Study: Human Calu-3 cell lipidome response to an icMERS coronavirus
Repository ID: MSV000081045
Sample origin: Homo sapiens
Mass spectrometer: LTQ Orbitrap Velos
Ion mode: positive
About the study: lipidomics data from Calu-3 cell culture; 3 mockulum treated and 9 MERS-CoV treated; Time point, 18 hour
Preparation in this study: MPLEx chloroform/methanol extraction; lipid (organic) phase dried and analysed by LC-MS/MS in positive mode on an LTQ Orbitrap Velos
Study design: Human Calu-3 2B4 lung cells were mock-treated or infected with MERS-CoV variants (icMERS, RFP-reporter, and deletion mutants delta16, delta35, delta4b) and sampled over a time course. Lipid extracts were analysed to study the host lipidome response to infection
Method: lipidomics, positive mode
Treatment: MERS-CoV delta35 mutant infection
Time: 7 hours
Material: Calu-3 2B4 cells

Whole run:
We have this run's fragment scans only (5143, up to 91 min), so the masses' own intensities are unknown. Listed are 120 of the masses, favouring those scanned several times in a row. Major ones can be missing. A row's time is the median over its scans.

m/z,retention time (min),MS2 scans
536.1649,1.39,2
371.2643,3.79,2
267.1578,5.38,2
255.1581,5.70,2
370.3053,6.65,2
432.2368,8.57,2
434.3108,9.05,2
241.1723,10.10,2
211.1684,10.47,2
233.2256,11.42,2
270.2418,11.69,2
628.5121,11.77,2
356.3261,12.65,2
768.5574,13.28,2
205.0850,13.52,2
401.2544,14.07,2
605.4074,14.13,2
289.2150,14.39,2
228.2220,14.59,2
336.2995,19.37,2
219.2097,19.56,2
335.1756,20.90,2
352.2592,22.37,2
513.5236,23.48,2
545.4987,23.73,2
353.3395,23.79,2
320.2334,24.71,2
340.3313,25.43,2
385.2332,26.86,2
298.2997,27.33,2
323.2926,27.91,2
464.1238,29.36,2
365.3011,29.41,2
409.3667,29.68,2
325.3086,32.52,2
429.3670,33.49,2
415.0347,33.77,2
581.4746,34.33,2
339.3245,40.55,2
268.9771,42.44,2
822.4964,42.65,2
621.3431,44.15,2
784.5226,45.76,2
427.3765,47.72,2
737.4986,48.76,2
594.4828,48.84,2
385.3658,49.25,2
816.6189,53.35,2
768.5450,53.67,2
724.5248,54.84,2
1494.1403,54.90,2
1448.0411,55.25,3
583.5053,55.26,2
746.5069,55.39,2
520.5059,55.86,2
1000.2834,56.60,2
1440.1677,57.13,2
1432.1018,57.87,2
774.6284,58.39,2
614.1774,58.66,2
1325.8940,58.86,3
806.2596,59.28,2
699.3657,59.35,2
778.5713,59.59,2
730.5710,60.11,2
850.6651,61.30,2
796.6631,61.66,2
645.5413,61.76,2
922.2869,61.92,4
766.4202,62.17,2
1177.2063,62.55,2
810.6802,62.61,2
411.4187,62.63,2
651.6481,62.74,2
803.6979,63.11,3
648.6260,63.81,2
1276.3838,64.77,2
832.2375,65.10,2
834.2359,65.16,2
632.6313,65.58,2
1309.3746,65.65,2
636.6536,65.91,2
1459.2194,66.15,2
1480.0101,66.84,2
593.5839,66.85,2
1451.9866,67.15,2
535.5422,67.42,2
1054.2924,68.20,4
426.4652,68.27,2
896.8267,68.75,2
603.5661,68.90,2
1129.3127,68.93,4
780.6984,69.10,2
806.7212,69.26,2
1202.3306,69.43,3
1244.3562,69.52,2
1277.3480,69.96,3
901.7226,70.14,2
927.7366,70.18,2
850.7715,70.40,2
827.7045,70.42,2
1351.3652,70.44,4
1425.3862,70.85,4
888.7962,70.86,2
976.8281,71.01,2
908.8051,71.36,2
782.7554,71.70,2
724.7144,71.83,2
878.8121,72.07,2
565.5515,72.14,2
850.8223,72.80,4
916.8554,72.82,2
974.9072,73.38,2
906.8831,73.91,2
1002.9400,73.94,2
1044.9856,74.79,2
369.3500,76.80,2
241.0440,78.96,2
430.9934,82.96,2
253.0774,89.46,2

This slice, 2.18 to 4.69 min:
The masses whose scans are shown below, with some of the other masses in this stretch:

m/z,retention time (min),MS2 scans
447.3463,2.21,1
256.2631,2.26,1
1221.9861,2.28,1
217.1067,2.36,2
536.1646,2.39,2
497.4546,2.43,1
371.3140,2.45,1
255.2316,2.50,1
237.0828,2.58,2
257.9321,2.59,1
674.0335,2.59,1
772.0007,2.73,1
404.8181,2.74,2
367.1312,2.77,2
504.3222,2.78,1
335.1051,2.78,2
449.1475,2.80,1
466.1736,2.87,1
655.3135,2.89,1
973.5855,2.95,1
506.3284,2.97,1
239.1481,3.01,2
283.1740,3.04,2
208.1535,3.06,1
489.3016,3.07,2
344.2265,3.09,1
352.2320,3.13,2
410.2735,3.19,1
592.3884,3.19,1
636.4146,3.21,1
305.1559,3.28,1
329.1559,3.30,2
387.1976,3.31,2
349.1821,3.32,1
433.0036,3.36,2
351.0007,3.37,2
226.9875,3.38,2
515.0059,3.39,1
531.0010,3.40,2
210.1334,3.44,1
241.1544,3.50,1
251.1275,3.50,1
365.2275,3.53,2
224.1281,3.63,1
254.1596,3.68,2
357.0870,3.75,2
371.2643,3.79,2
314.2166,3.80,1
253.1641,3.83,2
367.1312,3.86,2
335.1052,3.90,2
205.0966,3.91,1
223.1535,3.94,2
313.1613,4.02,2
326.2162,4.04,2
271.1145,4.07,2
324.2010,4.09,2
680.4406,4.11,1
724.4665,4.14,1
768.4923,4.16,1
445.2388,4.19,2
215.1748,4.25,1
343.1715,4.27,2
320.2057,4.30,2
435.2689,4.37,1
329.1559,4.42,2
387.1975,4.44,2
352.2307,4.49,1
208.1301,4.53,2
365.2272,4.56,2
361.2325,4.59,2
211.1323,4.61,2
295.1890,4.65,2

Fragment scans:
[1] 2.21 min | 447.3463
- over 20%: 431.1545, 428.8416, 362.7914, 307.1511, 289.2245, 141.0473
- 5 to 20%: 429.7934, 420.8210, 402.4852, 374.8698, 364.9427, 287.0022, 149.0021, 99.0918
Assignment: Best ion formula, uncertain: C28H47O4+. This scan alone may not settle the call. Much of the strong signal is not assigned to this ion.

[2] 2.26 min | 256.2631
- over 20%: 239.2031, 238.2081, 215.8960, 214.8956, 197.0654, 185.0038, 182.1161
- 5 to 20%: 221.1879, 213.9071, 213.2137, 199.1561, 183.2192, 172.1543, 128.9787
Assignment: Best ion formula, uncertain: C16H34NO+. This scan alone may not settle the call. Much of the strong signal is not assigned to this ion.

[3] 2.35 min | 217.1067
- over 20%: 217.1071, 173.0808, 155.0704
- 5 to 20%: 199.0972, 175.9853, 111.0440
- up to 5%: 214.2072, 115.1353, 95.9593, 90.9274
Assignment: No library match. Ranked ion formulas (unconfirmed): C10H17O5+, score 0.87. If right, neutral C10H16O5, [M+H]+. If C10H17O5+: assigned product ions: 199.0972 C10H15O4+, 173.0808 C8H13O4+, 155.0704 C8H11O3+, 111.0440 C6H7O2+. Neutral losses: H2O to 199.0972.

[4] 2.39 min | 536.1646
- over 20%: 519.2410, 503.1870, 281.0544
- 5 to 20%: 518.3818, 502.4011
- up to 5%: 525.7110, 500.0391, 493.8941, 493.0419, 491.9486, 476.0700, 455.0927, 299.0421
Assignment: Likely siloxane background ion. This scan alone may not settle the call.

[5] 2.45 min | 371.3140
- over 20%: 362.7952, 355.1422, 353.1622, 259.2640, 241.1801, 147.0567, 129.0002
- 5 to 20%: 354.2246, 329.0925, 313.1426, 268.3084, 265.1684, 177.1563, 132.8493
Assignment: Best ion formula, uncertain: C22H43O4+. Much of the strong signal is not assigned to this ion.

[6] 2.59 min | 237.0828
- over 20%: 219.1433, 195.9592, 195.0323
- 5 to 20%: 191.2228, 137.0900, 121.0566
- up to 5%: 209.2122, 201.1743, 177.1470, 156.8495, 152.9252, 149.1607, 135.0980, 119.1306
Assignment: Likely inorganic or metal-containing ion. This scan alone may not settle the call.

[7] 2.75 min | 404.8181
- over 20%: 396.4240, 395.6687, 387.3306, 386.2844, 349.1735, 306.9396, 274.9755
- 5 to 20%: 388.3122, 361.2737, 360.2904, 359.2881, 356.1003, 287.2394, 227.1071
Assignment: Likely inorganic or metal-containing ion. This scan alone may not settle the call.

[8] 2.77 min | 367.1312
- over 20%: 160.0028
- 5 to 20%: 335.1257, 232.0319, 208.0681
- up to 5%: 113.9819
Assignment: Tentatively COC(=O)C(NC(=O)Cc1ccccc1)C1NC(C(=O)O)C(C)(C)S1 (C17H22N2O5S, [M+H]+). This scan alone may not settle the call.
Peaks:
  113.9819: C3NO4+
Structure candidates for C17H22N2O5S [M+H]+, most likely first:
  67% COC(=O)C(NC(=O)Cc1ccccc1)C1NC(C(=O)O)C(C)(C)S1
  33% not listed

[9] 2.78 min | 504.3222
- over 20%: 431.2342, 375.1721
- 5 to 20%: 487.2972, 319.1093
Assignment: Best ion formula, uncertain: C29H47NO4P+.
Peaks:
  487.2972: C29H44O4P+ (loss of NH3)
  431.2342: C25H36O4P+ (loss of C4H11N)
  375.1721: C21H28O4P+
  319.1093: C17H20O4P+
Structure candidates for C29H43O4P [M+NH4]+, most likely first:
  47% CC(C)(C)c1cc2c(c(C(C)(C)C)c1)OP(=O)(O)Oc1c(cc(C(C)(C)C)cc1C(C)(C)C)C2
  53% not listed

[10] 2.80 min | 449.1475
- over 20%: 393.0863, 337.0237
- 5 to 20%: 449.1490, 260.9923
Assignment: Best ion formula, uncertain: C19H31O8P2+. This scan alone may not settle the call.
Peaks:
  449.1490: precursor
  393.0863: C15H23O8P2+ (loss of C4H8)
  337.0237: C11H15O8P2+
  260.9923: C5H11O8P2+
Structure candidates for C19H30O8P2 [M+H]+, most likely first:
  32% CC(C)(C)c1ccc(OP2(=O)OCC3(COP(=O)(O)OC3)CO2)c(C(C)(C)C)c1
  68% not listed

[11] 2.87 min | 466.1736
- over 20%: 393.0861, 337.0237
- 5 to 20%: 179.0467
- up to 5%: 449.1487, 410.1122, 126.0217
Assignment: Best ion formula, uncertain: C19H34NO8P2+. This ion alone may not settle the call.
Peaks:
  393.0861: C15H23O8P2+ (loss of C4H11N)
  337.0237: C11H15O8P2+
  179.0467: C6H12O4P+

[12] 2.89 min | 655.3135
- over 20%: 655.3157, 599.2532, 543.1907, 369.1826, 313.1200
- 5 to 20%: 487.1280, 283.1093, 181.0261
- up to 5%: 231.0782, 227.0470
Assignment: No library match. Ranked ion formulas (unconfirmed): C40H44N2NaO5+, score 0.18. Neutral losses: C4H8 to 599.2532.

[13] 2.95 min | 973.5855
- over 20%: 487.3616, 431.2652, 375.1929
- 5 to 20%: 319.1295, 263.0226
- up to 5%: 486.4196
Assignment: Best ion formula, uncertain: C58H87O8P2+. This scan alone may not settle the call.

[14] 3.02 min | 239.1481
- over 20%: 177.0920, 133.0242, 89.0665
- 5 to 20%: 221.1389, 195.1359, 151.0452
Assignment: Ion formula C10H23O6+; adduct and structure open. This scan alone may not settle the call. Much of the strong signal is not assigned to this ion.

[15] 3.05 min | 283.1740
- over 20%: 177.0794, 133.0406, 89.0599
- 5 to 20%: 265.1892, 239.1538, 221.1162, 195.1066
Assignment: Ion formula C12H27O7+; adduct and structure open. Much of the strong signal is not assigned to this ion.

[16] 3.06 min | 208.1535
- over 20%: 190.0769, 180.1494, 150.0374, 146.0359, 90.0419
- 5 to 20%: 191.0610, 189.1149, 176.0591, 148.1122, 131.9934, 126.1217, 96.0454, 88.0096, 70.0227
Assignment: Best ion formula, uncertain: C9H22NO4+. This scan alone may not settle the call. Much of the strong signal is not assigned to this ion.

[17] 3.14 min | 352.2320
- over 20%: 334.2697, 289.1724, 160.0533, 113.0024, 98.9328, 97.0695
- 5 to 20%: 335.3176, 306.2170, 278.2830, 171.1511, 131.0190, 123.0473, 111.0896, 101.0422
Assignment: Ion formula C16H34NO7+; adduct and structure open. This scan alone may not settle the call. Much of the strong signal is not assigned to this ion.

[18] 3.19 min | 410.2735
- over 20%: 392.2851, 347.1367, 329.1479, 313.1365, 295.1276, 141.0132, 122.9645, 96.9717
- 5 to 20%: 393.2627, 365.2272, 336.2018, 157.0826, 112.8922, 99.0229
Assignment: Best ion formula, uncertain: C19H40NO8+. This scan alone may not settle the call. Much of the strong signal is not assigned to this ion.

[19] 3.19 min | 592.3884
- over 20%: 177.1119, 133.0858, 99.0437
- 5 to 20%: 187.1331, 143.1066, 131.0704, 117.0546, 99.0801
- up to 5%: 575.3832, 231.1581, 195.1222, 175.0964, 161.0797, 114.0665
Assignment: Best ion formula, uncertain: C26H58NO13+.
Peaks:
  195.1222: C8H19O5+
  187.1331: C10H19O3+
  177.1119: C8H17O4+
  175.0964: C8H15O4+
  143.1066: C8H15O2+
  133.0858: C6H13O3+
  131.0704: C6H11O3+
  117.0546: C5H9O3+
  99.0801: C6H11O+
  99.0437: C5H7O2+

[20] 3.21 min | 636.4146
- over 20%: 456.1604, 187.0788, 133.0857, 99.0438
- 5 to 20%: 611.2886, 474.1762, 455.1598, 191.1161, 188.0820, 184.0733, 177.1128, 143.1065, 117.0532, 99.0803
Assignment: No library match. No confident formula. Low-mass fragments fit 143.1065 C8H15O2+, 133.0857 C6H13O3+, 99.0803 C6H11O+, 99.0438 C5H7O2+.

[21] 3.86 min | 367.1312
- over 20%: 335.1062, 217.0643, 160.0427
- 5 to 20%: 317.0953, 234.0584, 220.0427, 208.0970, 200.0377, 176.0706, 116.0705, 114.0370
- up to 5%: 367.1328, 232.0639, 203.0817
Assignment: Likely COC(=O)C(NC(=O)Cc1ccccc1)C1NC(C(=O)O)C(C)(C)S1 (C17H22N2O5S, [M+H]+). Likely class: Carboxylic acids and derivatives.
Peaks:
  367.1328: precursor
  335.1062: C16H19N2O4S+ (loss of CH4O)
  317.0953: C16H17N2O3S+
  234.0584: C12H12NO2S+
  232.0639: C9H14NO4S+ from *C(C(=O)OC)C1NC(C(=O)O)C(C)(C)S1
  220.0427: C11H10NO2S+
  208.0970: C11H14NO3+ from *C(NC(=O)Cc1ccccc1)C(=O)OC
  203.0817: C11H11N2O2+
  200.0377: C8H10NO3S+
  176.0706: C10H10NO2+
  160.0427: C6H10NO2S+ from *C1NC(C(=O)O)C(C)(C)S1
  116.0705: C5H10NO2+
  114.0370: C5H8NS+
Structure candidates for C17H22N2O5S [M+H]+, most likely first:
  72% COC(=O)C(NC(=O)Cc1ccccc1)C1NC(C(=O)O)C(C)(C)S1
  28% not listed

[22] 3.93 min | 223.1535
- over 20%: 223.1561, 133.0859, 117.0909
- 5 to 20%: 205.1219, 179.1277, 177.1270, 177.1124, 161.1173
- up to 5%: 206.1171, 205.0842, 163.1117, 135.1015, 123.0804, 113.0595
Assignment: Tentatively 3,6,9,12-Tetraoxatetradecan-1-ol, CCOCCOCCOCCOCCO (C10H22O5, [M+H]+). Likely class: Organooxygen compounds.
Peaks:
  223.1561: precursor
  179.1277: C8H19O4+ (loss of C2H4O)
  177.1124: C8H17O4+ (loss of C2H6O)
  161.1173: C8H17O3+ (loss of C2H6O2)
  135.1015: C6H15O3+ (loss of C4H8O2)
  133.0859: C6H13O3+ (loss of C4H10O2)
  123.0804: C8H11O+
  117.0909: C6H13O2+
Structure candidates for C10H22O5 [M+H]+, most likely first:
  68% 3,6,9,12-Tetraoxatetradecan-1-ol, CCOCCOCCOCCOCCO
  32% not listed

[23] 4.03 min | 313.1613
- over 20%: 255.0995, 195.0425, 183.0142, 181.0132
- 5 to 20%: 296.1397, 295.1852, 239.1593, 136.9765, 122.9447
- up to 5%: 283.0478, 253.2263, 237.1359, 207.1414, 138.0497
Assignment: Best ion formula, uncertain: C14H26NaO6+. This scan alone may not settle the call. Much of the strong signal is not assigned to this ion.

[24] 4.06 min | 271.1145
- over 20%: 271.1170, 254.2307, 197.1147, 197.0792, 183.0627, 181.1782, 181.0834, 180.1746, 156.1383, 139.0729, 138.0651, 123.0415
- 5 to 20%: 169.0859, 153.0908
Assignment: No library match. No confident formula. Neutral losses: C2H2O3 to 197.1147, C5H8O4 to 139.0729.

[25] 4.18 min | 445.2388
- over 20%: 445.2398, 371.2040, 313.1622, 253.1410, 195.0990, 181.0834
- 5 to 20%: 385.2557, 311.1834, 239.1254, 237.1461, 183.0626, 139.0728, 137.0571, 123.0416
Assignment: Best ion formula, uncertain: C20H38NaO9+.
Peaks:
  445.2398: precursor
  371.2040: C17H32NaO7+ (loss of C3H6O2)
  313.1622: C14H26NaO6+
  311.1834: C15H28NaO5+
  253.1410: C12H22NaO4+
  239.1254: C11H20NaO4+
  237.1461: C12H22NaO3+
  195.0990: C9H16NaO3+
  183.0626: C7H12NaO4+
  181.0834: C8H14NaO3+
  139.0728: C6H12NaO2+
  137.0571: C6H10NaO2+
  123.0416: C5H8NaO2+

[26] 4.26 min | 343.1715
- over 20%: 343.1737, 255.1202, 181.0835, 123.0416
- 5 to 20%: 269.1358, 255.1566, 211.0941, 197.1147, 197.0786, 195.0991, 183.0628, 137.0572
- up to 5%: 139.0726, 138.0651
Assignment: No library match. Ranked ion formulas (unconfirmed): C15H28NaO7+, score 0.13. Neutral losses: C6H10O4 to 197.1147.

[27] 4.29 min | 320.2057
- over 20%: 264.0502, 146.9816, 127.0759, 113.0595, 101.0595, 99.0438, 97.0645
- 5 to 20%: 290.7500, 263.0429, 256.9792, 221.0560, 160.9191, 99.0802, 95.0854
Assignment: Ion C15H30NO6+, likely [M+NH4]+ of C15H26O6; structure open.
Peaks:
  127.0759: C7H11O2+
  113.0595: C6H9O2+
  101.0595: C5H9O2+
  99.0802: C6H11O+
  99.0438: C5H7O2+
  97.0645: C6H9O+
  95.0854: C7H11+

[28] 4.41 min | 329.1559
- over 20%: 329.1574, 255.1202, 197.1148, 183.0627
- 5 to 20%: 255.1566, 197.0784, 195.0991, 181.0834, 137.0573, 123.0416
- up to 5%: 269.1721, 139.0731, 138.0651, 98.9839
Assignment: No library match. Ranked ion formulas (unconfirmed): C14H26NaO7+, score 0.19. Neutral losses: C2H2O3 to 255.1566, C5H8O4 to 197.1148.

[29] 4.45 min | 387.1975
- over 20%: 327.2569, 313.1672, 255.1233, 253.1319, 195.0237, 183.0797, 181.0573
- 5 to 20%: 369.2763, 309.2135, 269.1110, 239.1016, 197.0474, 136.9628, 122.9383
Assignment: Best ion formula, uncertain: C17H32NaO8+. This scan alone may not settle the call. Much of the strong signal is not assigned to this ion.

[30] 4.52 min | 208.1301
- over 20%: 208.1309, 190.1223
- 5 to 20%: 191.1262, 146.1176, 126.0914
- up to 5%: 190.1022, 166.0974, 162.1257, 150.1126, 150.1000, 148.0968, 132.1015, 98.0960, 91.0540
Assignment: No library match. No confident formula. Low-mass fragments fit 150.1126 C6H16NO3+, 148.0968 C6H14NO3+, 146.1176 C7H16NO2+, 126.0914 C7H12NO+.

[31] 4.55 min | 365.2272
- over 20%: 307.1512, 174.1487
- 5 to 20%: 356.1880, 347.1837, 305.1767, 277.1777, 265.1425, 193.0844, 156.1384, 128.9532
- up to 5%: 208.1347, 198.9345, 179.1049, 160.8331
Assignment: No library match. Ranked ion formulas (unconfirmed): C16H33N2O7+, score 0.09. Low-mass fragments fit 174.1487 C9H20NO2+, 156.1384 C9H18NO+.

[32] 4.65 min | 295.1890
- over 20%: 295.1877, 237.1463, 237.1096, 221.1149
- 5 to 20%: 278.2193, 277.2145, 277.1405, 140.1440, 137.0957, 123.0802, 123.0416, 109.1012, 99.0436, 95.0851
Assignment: Best ion formula, uncertain: C17H27O4+. This scan alone may not settle the call.

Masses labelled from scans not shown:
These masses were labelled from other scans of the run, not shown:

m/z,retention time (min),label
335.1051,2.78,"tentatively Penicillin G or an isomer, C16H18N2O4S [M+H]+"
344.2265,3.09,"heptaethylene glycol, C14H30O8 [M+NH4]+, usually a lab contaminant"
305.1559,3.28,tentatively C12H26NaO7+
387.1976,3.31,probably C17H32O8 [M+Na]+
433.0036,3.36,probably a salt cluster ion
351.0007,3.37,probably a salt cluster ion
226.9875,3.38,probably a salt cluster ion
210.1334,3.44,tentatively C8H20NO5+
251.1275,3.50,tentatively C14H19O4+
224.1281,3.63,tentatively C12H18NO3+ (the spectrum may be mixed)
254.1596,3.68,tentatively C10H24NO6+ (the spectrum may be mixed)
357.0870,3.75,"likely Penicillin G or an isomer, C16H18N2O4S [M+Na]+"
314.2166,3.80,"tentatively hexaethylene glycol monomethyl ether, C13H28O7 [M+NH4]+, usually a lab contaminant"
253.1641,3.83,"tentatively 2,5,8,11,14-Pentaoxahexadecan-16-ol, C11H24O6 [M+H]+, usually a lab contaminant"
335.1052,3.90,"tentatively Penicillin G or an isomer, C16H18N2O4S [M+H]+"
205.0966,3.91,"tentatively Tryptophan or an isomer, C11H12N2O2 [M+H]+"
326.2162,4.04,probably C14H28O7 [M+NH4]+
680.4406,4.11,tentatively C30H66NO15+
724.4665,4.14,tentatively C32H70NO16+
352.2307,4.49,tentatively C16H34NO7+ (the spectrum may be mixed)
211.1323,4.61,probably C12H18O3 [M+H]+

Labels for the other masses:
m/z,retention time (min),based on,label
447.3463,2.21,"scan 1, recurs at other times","tentatively C28H47O4+ (the spectrum may be mixed) (perhaps background, or a peak's tail)"
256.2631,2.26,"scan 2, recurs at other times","tentatively C16H34NO+ (the spectrum may be mixed) (perhaps background, or a peak's tail)"
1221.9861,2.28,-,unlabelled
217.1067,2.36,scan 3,unlabelled
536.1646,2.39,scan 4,probably a siloxane background ion
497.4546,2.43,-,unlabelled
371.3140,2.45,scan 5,tentatively C22H43O4+ (the spectrum may be mixed)
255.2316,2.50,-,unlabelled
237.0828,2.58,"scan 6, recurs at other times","probably an inorganic or metal-containing ion (perhaps background, or a peak's tail)"
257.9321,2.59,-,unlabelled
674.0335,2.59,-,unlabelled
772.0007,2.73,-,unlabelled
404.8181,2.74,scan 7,probably an inorganic or metal-containing ion
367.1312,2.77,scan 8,"tentatively COC(=O)C(NC(=O)Cc1ccccc1)C1NC(C(=O)O)C(C)(C)S1, C17H22N2O5S [M+H]+"
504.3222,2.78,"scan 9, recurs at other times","tentatively C29H47NO4P+ (perhaps background, or a peak's tail)"
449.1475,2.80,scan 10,tentatively C19H31O8P2+
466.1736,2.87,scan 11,tentatively C19H34NO8P2+
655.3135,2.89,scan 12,unlabelled
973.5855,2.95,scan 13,tentatively C58H87O8P2+
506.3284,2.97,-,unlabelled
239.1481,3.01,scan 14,probably C10H23O6+ (the spectrum may be mixed)
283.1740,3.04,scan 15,probably C12H27O7+ (the spectrum may be mixed)
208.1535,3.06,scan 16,tentatively C9H22NO4+ (the spectrum may be mixed)
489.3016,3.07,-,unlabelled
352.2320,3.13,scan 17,probably C16H34NO7+ (the spectrum may be mixed)
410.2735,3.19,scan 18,tentatively C19H40NO8+ (the spectrum may be mixed)
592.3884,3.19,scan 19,tentatively C26H58NO13+
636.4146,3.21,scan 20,unlabelled
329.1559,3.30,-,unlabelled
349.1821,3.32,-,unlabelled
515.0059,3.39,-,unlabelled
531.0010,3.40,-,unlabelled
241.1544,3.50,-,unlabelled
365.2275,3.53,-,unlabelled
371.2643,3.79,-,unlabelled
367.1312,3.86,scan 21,"likely COC(=O)C(NC(=O)Cc1ccccc1)C1NC(C(=O)O)C(C)(C)S1, C17H22N2O5S [M+H]+"
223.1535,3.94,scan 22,"tentatively 3,6,9,12-Tetraoxatetradecan-1-ol, C10H22O5 [M+H]+, usually a lab contaminant"
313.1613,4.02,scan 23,tentatively C14H26NaO6+ (the spectrum may be mixed)
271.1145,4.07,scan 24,unlabelled
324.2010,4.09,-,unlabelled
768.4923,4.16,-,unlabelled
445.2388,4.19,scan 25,tentatively C20H38NaO9+
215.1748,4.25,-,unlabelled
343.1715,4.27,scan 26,unlabelled
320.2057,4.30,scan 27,probably C15H26O6 [M+NH4]+
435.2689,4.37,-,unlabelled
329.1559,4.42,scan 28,unlabelled
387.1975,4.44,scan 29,tentatively C17H32NaO8+ (the spectrum may be mixed)
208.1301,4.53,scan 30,unlabelled
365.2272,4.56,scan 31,unlabelled
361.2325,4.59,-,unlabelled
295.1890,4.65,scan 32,tentatively C17H27O4+